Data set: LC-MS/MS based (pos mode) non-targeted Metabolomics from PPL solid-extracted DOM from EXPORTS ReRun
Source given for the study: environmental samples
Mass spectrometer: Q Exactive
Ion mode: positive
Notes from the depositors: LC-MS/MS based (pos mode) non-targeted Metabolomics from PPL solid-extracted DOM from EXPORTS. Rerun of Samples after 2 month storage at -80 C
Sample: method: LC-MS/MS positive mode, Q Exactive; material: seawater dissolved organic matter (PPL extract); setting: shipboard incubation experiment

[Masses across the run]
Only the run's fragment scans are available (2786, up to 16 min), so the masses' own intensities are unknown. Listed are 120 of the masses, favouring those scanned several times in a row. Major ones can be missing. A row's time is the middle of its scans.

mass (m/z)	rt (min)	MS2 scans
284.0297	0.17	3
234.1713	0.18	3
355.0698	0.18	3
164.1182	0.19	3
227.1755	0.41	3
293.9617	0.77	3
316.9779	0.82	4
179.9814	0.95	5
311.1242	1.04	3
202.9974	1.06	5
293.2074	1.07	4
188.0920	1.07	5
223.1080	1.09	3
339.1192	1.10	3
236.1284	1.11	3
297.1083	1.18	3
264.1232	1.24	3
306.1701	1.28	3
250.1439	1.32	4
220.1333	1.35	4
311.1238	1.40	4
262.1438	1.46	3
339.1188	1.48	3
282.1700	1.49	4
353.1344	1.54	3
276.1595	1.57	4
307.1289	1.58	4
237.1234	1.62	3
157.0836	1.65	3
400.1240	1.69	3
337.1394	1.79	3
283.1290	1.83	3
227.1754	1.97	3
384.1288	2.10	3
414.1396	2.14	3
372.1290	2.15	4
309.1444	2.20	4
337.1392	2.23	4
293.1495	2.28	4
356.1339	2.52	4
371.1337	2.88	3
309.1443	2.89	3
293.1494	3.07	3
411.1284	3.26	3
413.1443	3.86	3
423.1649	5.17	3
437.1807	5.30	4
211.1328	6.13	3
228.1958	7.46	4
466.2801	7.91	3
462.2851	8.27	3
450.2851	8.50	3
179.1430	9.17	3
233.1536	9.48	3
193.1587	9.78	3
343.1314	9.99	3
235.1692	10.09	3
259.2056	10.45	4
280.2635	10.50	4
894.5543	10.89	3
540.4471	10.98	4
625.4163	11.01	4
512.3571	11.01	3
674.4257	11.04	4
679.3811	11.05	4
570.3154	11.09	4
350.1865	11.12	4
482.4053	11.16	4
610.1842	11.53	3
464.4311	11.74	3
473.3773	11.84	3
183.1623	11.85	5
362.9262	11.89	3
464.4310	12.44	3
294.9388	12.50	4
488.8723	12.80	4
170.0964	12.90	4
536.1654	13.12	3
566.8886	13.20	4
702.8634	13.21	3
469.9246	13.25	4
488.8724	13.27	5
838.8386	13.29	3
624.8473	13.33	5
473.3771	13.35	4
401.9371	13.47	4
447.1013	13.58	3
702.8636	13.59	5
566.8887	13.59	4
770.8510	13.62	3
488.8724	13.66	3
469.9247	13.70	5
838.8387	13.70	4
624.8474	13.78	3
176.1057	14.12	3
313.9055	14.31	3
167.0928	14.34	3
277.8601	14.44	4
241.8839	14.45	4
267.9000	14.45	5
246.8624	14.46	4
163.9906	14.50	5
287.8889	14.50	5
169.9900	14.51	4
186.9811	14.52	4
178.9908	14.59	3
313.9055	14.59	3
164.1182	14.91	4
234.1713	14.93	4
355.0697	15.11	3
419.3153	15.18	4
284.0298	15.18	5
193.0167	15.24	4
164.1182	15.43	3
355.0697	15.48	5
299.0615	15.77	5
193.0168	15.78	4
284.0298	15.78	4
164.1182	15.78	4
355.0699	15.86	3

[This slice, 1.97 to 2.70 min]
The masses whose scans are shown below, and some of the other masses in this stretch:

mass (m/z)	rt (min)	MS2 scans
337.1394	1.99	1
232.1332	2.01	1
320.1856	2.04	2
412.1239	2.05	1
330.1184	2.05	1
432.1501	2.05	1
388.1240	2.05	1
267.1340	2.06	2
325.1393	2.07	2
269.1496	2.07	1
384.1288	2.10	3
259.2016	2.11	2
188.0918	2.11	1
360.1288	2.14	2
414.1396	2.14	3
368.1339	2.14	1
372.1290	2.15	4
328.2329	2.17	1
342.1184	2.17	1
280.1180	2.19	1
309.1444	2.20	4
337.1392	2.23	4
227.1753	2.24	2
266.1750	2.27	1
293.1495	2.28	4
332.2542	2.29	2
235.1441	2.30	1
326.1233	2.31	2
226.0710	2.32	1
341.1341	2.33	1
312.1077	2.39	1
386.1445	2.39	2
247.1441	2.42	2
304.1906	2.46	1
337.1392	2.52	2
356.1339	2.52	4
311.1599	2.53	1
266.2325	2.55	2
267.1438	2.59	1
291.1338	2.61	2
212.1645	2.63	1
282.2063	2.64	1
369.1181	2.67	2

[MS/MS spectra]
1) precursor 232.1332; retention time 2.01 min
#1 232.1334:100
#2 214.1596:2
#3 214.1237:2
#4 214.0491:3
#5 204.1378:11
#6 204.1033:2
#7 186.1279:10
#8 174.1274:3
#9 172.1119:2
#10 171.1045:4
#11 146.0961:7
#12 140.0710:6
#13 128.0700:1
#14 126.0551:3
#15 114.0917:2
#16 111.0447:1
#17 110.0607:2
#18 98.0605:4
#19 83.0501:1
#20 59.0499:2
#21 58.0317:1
The ion is C14H18NO2+. Confidence 1.00.
Annotated peaks: m/z 232.1334 precursor | m/z 214.1237 C14H16NO+ (loss of H2O) | m/z 204.1033 C12H14NO2+ (loss of C2H4) | m/z 186.1279 C13H16N+ (loss of CH2O2) | m/z 174.1274 C12H16N+ (loss of C2H2O2) | m/z 172.1119 C12H14N+ (loss of C2H4O2) | m/z 171.1045 C12H13N+• | m/z 146.0961 C10H12N+ (loss of C4H6O2) | m/z 140.0710 C7H10NO2+ (loss of C7H8) | m/z 128.0700 C6H10NO2+ | m/z 126.0551 C6H8NO2+ | m/z 114.0917 C6H12NO+ | m/z 111.0447 C6H7O2+ | m/z 110.0607 C6H8NO+ | m/z 98.0605 C5H8NO+ | m/z 83.0501 C5H7O+ | m/z 59.0499 C3H7O+

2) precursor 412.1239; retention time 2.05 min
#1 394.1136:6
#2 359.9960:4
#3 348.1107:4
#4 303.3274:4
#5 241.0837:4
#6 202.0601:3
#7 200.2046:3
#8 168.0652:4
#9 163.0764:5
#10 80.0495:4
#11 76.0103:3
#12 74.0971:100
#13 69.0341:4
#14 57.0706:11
Level 4: C18H20F2N3O4P | [M+H]+.
Annotated peaks: m/z 394.1136 C18H19F2N3O3P+ (loss of H2O) | m/z 241.0837 C16H11F2+ | m/z 74.0971 C4H12N+ | m/z 57.0706 C4H9+

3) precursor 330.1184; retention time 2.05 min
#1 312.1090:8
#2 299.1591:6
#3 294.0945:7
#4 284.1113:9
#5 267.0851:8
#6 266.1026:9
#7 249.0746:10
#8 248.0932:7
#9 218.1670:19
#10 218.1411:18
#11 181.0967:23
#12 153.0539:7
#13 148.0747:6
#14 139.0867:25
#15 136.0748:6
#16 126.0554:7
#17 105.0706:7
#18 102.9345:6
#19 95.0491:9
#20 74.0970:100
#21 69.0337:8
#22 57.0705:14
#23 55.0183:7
The ion is C14H20NO8+. Another ion of the same compound would help confirm this. Confidence 0.95.
Annotated peaks: m/z 312.1090 C14H18NO7+ (loss of H2O) | m/z 266.1026 C13H16NO5+ (loss of CH2O2 + H2O) | m/z 248.0932 C13H14NO4+ | m/z 126.0554 C6H8NO2+ | m/z 105.0706 C8H9+ | m/z 95.0491 C6H7O+ | m/z 74.0970 C4H12N+ | m/z 69.0337 C4H5O+ | m/z 57.0705 C4H9+ | m/z 55.0183 C3H3O+

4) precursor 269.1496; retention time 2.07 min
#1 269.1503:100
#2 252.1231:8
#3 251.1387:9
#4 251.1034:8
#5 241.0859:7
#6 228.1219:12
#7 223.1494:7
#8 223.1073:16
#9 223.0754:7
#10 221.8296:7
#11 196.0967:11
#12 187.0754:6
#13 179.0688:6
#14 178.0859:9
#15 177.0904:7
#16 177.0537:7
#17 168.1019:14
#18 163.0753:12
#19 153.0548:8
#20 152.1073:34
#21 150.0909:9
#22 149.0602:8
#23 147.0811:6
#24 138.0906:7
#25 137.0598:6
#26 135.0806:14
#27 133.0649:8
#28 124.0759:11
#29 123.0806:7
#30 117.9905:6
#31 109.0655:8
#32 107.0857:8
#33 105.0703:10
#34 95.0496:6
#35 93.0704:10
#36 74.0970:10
The ion is C13H21N2O4+. Confidence 0.98.
Annotated peaks: m/z 269.1503 precursor | m/z 252.1231 C13H18NO4+ (loss of NH3) | m/z 196.0967 C10H14NO3+ (loss of C3H7NO) | m/z 187.0754 C12H11O2+ | m/z 178.0859 C10H12NO2+ (loss of C3H9NO2) | m/z 168.1019 C9H14NO2+ | m/z 163.0753 C10H11O2+ | m/z 153.0548 C8H9O3+ | m/z 152.1073 C9H14NO+ | m/z 150.0909 C9H12NO+ | m/z 149.0602 C9H9O2+ | m/z 147.0811 C10H11O+ | m/z 137.0598 C8H9O2+ | m/z 135.0806 C9H11O+ | m/z 133.0649 C9H9O+ | m/z 124.0759 C7H10NO+ | m/z 123.0806 C8H11O+ | m/z 109.0655 C7H9O+ | m/z 107.0857 C8H11+ | m/z 105.0703 C8H9+ | m/z 95.0496 C6H7O+ | m/z 93.0704 C7H9+ | m/z 74.0970 C4H12N+

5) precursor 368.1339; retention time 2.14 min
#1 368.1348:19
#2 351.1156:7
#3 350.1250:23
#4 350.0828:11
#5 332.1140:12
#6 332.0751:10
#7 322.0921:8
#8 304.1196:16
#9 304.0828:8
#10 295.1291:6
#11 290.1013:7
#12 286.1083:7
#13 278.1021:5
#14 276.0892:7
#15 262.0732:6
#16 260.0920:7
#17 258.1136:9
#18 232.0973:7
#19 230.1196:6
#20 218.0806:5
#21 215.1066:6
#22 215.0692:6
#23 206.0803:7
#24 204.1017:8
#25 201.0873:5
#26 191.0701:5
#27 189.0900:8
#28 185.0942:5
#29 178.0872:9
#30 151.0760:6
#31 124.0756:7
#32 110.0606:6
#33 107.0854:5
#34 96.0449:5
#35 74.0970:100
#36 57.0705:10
The ion is C17H22NO8+. Confidence 0.97.
Annotated peaks: m/z 368.1348 precursor | m/z 350.1250 C17H20NO7+ (loss of H2O) | m/z 332.1140 C17H18NO6+ (loss of 2 H2O) | m/z 322.0921 C15H16NO7+ (loss of C2H6O) | m/z 304.1196 C16H18NO5+ (loss of CH2O2 + H2O) | m/z 304.0828 C15H14NO6+ | m/z 286.1083 C16H16NO4+ | m/z 278.1021 C14H16NO5+ (loss of C3H6O3) | m/z 260.0920 C14H14NO4+ | m/z 258.1136 C15H16NO3+ | m/z 232.0973 C13H14NO3+ | m/z 215.1066 C14H15O2+ | m/z 204.1017 C12H14NO2+ | m/z 191.0701 C11H11O3+ | m/z 178.0872 C10H12NO2+ | m/z 151.0760 C9H11O2+ | m/z 124.0756 C7H10NO+ | m/z 110.0606 C6H8NO+ | m/z 107.0854 C8H11+ | m/z 96.0449 C5H6NO+ | m/z 74.0970 C4H12N+ | m/z 57.0705 C4H9+

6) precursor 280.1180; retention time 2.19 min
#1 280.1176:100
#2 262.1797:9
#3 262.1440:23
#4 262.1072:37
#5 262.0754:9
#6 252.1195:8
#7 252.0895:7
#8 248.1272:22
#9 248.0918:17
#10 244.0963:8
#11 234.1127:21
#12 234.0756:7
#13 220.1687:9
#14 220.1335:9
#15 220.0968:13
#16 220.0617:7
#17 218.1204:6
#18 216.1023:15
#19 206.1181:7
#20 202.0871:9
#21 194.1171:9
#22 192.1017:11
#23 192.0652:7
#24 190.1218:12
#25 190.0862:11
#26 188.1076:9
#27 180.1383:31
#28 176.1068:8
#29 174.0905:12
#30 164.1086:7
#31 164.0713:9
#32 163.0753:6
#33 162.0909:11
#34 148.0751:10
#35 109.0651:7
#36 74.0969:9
The ion is C14H18NO5+. Confidence 0.99.
Annotated peaks: m/z 280.1176 precursor | m/z 262.1072 C14H16NO4+ (loss of H2O) | m/z 248.0918 C13H14NO4+ (loss of CH4O) | m/z 234.1127 C13H16NO3+ (loss of CH2O2) | m/z 220.0968 C12H14NO3+ (loss of C2H4O2) | m/z 220.0617 C11H10NO4+ (loss of C3H8O) | m/z 216.1023 C13H14NO2+ (loss of CH2O2 + H2O) | m/z 206.1181 C12H16NO2+ (loss of C2H2O3) | m/z 202.0871 C12H12NO2+ (loss of C2H6O3) | m/z 194.1171 C11H16NO2+ (loss of C3H2O3) | m/z 192.1017 C11H14NO2+ (loss of C3H4O3) | m/z 192.0652 C10H10NO3+ (loss of C4H8O2) | m/z 190.0862 C11H12NO2+ (loss of C3H6O3) | m/z 188.1076 C12H14NO+ (loss of C2H4O4) | m/z 180.1383 C11H18NO+ (loss of C3O4) | m/z 176.1068 C11H14NO+ | m/z 164.0713 C9H10NO2+ | m/z 163.0753 C10H11O2+ | m/z 162.0909 C10H12NO+ | m/z 148.0751 C9H10NO+ | m/z 109.0651 C7H9O+ | m/z 74.0969 C4H12N+

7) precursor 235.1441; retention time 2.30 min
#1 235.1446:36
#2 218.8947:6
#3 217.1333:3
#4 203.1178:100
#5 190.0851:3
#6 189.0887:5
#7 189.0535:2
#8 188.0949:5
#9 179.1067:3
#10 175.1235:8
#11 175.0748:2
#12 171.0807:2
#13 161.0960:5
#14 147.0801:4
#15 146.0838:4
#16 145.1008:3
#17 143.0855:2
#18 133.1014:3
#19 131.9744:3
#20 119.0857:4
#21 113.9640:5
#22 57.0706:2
The ion is C13H19N2O2+. Confidence 1.00.
Annotated peaks: m/z 235.1446 precursor | m/z 203.1178 C12H15N2O+ (loss of CH4O) | m/z 175.1235 C11H15N2+ (loss of C2H4O2) | m/z 161.0960 C11H13O+ (loss of C2H6N2O)

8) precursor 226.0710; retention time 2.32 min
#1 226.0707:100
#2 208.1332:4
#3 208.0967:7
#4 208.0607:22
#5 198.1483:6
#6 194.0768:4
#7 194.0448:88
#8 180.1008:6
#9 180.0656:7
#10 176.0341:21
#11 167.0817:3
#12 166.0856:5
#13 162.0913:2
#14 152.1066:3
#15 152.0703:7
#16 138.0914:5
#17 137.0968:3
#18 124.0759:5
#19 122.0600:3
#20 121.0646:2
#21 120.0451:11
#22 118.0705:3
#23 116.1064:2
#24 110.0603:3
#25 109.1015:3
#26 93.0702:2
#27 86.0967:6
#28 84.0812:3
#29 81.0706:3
Likely formula C10H11NO5 ([M+H]+, ion C10H12NO5+). Confidence 0.93.
Annotated peaks: m/z 226.0707 precursor | m/z 208.0607 C10H10NO4+ (loss of H2O) | m/z 194.0448 C9H8NO4+ (loss of CH4O) | m/z 180.0656 C9H10NO3+ (loss of CH2O2) | m/z 176.0341 C9H6NO3+ | m/z 152.0703 C8H10NO2+ (loss of C2H2O3) | m/z 138.0914 C8H12NO+ (loss of C2O4) | m/z 124.0759 C7H10NO+ | m/z 120.0451 C7H6NO+

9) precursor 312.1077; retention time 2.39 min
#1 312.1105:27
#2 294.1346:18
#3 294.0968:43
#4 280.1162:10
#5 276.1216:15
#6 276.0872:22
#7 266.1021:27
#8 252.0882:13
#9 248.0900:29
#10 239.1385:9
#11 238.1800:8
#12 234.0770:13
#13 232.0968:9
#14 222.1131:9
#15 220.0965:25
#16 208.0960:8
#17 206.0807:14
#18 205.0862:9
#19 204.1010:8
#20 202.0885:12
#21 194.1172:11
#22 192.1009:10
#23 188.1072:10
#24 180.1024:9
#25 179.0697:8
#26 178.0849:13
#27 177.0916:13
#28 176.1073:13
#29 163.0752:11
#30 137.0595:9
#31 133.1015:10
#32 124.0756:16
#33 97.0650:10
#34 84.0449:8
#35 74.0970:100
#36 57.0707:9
The ion is C14H18NO7+. Confidence 1.00.
Annotated peaks: m/z 312.1105 precursor | m/z 276.0872 C14H14NO5+ (loss of 2 H2O) | m/z 266.1021 C13H16NO5+ (loss of CH2O2) | m/z 252.0882 C12H14NO5+ (loss of C2H4O2) | m/z 234.0770 C12H12NO4+ (loss of C2H6O3) | m/z 232.0968 C13H14NO3+ (loss of CH4O4) | m/z 222.1131 C12H16NO3+ (loss of C2H2O4) | m/z 220.0965 C12H14NO3+ (loss of C2H4O4) | m/z 205.0862 C12H13O3+ | m/z 194.1172 C11H16NO2+ | m/z 188.1072 C12H14NO+ | m/z 180.1024 C10H14NO2+ | m/z 177.0916 C11H13O2+ | m/z 176.1073 C11H14NO+ | m/z 163.0752 C10H11O2+ | m/z 137.0595 C8H9O2+ | m/z 133.1015 C10H13+ | m/z 124.0756 C7H10NO+ | m/z 97.0650 C6H9O+ | m/z 84.0449 C4H6NO+ | m/z 74.0970 C4H12N+ | m/z 57.0707 C4H9+

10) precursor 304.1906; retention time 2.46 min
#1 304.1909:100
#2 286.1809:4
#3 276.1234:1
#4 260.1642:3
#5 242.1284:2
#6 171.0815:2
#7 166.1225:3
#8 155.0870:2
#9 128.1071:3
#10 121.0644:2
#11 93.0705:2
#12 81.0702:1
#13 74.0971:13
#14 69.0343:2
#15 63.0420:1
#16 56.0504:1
The ion is C18H26NO3+. Confidence 0.94.
Annotated peaks: m/z 304.1909 precursor | m/z 286.1809 C18H24NO2+ (loss of H2O) | m/z 260.1642 C16H22NO2+ (loss of C2H4O) | m/z 171.0815 C12H11O+ | m/z 166.1225 C10H16NO+ | m/z 128.1071 C7H14NO+ | m/z 121.0644 C8H9O+ | m/z 93.0705 C7H9+ | m/z 81.0702 C6H9+ | m/z 74.0971 C4H12N+ | m/z 69.0343 C4H5O+ | m/z 56.0504 C3H6N+

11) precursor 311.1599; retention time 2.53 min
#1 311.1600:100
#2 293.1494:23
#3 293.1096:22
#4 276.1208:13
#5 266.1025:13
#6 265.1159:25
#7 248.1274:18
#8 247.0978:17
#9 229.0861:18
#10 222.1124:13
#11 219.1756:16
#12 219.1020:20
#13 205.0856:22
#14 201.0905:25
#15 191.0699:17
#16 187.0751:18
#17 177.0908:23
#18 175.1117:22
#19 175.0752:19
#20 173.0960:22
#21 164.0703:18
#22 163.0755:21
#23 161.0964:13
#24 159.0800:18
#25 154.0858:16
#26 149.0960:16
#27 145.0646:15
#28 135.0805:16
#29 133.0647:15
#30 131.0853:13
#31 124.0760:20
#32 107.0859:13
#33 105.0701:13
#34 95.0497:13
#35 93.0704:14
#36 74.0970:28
The ion is C15H23N2O5+. Another ion of the same compound would help confirm this. Confidence 0.91.
Annotated peaks: m/z 311.1600 precursor | m/z 293.1494 C15H21N2O4+ (loss of H2O) | m/z 266.1025 C13H16NO5+ (loss of C2H7N) | m/z 247.0978 C14H15O4+ | m/z 229.0861 C14H13O3+ | m/z 222.1124 C12H16NO3+ (loss of C3H7NO2) | m/z 219.1020 C13H15O3+ (loss of C2H8N2O2) | m/z 205.0856 C12H13O3+ | m/z 191.0699 C11H11O3+ | m/z 187.0751 C12H11O2+ | m/z 177.0908 C11H13O2+ | m/z 175.1117 C12H15O+ | m/z 175.0752 C11H11O2+ | m/z 173.0960 C12H13O+ | m/z 164.0703 C9H10NO2+ | m/z 163.0755 C10H11O2+ | m/z 161.0964 C11H13O+ | m/z 159.0800 C11H11O+ | m/z 154.0858 C8H12NO2+ | m/z 149.0960 C10H13O+ | m/z 145.0646 C10H9O+ | m/z 135.0805 C9H11O+ | m/z 133.0647 C9H9O+ | m/z 131.0853 C10H11+ | m/z 124.0760 C7H10NO+ | m/z 107.0859 C8H11+ | m/z 105.0701 C8H9+ | m/z 95.0497 C6H7O+ | m/z 93.0704 C7H9+ | m/z 74.0970 C4H12N+

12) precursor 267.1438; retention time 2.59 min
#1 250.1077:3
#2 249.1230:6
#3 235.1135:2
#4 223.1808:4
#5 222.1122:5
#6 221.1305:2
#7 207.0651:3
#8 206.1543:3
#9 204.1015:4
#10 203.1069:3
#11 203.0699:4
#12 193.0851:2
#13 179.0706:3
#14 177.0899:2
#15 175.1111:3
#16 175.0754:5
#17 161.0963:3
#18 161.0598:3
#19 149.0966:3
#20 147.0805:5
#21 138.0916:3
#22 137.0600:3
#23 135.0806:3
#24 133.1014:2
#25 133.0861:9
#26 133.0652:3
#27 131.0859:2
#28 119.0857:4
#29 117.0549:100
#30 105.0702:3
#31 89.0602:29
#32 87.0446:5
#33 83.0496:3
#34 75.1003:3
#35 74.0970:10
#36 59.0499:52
Likely formula C11H22O7 ([M+H]+, ion C11H23O7+). Confidence 0.99. Likely class: Carboxylic acids and derivatives.
Annotated peaks: m/z 147.0805 C10H11O+ | m/z 133.0861 C6H13O3+ | m/z 117.0549 C5H9O3+ | m/z 89.0602 C4H9O2+ | m/z 87.0446 C4H7O2+ | m/z 59.0499 C3H7O+

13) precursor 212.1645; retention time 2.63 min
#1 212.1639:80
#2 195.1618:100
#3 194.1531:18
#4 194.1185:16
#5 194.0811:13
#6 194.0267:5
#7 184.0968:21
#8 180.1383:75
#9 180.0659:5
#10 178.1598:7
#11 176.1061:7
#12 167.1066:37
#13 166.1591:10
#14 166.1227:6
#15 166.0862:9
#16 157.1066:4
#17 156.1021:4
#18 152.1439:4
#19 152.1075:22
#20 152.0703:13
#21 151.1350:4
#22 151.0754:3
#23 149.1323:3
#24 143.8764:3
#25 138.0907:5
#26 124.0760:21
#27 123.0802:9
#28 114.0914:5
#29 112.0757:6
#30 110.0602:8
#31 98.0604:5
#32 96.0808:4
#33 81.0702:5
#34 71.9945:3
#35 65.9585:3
Likely formula C12H21NO2 ([M+H]+, ion C12H22NO2+). Confidence 0.84.
Annotated peaks: m/z 212.1639 precursor | m/z 180.1383 C11H18NO+ (loss of CH4O) | m/z 167.1066 C10H15O2+ (loss of C2H7N) | m/z 166.1591 C11H20N+ (loss of CH2O2) | m/z 166.1227 C10H16NO+ (loss of C2H6O) | m/z 156.1021 C8H14NO2+ (loss of C4H8) | m/z 152.1075 C9H14NO+ (loss of C3H8O) | m/z 138.0907 C8H12NO+ (loss of C4H10O) | m/z 124.0760 C7H10NO+ (loss of C5H12O) | m/z 123.0802 C8H11O+ (loss of C4H11NO) | m/z 114.0914 C6H12NO+ (loss of C6H10O) | m/z 112.0757 C6H10NO+ | m/z 110.0602 C6H8NO+ | m/z 98.0604 C5H8NO+ | m/z 96.0808 C6H10N+ | m/z 81.0702 C6H9+

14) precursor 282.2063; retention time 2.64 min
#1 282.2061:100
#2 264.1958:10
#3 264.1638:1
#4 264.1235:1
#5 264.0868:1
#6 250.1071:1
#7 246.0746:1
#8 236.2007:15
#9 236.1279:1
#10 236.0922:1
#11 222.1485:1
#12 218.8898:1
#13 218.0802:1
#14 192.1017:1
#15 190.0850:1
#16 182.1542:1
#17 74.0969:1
The ion is C16H28NO3+. Confidence 0.99.
Annotated peaks: m/z 282.2061 precursor | m/z 264.1958 C16H26NO2+ (loss of H2O) | m/z 236.2007 C15H26NO+ (loss of CH2O2) | m/z 222.1485 C13H20NO2+ (loss of C3H8O) | m/z 182.1542 C11H20NO+ | m/z 74.0969 C4H12N+

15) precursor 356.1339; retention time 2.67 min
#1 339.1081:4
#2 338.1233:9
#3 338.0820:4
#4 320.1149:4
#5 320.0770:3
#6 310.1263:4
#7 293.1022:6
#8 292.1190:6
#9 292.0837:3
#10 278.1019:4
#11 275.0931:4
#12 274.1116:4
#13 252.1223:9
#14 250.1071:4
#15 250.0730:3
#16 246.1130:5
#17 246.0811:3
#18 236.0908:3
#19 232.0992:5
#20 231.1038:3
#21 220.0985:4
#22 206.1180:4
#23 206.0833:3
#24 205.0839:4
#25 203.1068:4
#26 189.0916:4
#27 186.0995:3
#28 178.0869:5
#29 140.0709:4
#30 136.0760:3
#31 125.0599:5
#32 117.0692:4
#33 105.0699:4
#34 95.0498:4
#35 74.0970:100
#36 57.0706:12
The ion is C16H22NO8+. Confidence 0.98.
Annotated peaks: m/z 293.1022 C15H17O6+ (loss of CH5NO2) | m/z 292.1190 C15H18NO5+ (loss of CH2O2 + H2O) | m/z 275.0931 C15H15O5+ | m/z 246.1130 C14H16NO3+ | m/z 203.1068 C13H15O2+ | m/z 189.0916 C12H13O2+ | m/z 178.0869 C10H12NO2+ | m/z 125.0599 C7H9O2+ | m/z 74.0970 C4H12N+ | m/z 57.0706 C4H9+

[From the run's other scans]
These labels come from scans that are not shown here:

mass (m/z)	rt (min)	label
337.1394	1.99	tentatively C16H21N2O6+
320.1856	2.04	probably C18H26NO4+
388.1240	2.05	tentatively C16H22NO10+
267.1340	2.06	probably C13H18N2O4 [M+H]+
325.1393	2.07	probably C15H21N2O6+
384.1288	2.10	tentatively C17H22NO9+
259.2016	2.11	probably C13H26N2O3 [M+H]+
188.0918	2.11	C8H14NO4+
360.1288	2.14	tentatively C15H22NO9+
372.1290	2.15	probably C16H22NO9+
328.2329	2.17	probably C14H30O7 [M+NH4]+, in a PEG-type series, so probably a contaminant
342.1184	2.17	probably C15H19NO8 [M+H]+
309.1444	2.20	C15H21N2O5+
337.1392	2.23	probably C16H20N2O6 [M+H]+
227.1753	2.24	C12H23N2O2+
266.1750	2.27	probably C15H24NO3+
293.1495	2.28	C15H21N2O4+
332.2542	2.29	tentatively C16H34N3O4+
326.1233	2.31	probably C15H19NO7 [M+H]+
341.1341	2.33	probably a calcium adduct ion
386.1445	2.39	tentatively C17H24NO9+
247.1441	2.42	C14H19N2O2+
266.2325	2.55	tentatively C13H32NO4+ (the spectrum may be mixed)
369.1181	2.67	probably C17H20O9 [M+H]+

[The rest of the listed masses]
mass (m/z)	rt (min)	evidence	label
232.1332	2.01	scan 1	C14H18NO2+
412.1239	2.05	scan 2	probably C18H20F2N3O4P [M+H]+
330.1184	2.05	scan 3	probably C14H20NO8+
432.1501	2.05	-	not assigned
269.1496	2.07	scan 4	C13H21N2O4+
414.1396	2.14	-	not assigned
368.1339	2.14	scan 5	C17H22NO8+
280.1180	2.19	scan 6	C14H18NO5+
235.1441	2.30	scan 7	C13H19N2O2+
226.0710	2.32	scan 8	probably C10H11NO5 [M+H]+
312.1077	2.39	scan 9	C14H18NO7+
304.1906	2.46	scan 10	C18H26NO3+
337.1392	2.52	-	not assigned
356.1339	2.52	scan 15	C16H22NO8+
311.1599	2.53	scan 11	probably C15H23N2O5+
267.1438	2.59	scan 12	probably C11H22O7 [M+H]+
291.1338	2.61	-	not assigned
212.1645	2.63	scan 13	probably C12H21NO2 [M+H]+
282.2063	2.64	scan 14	C16H28NO3+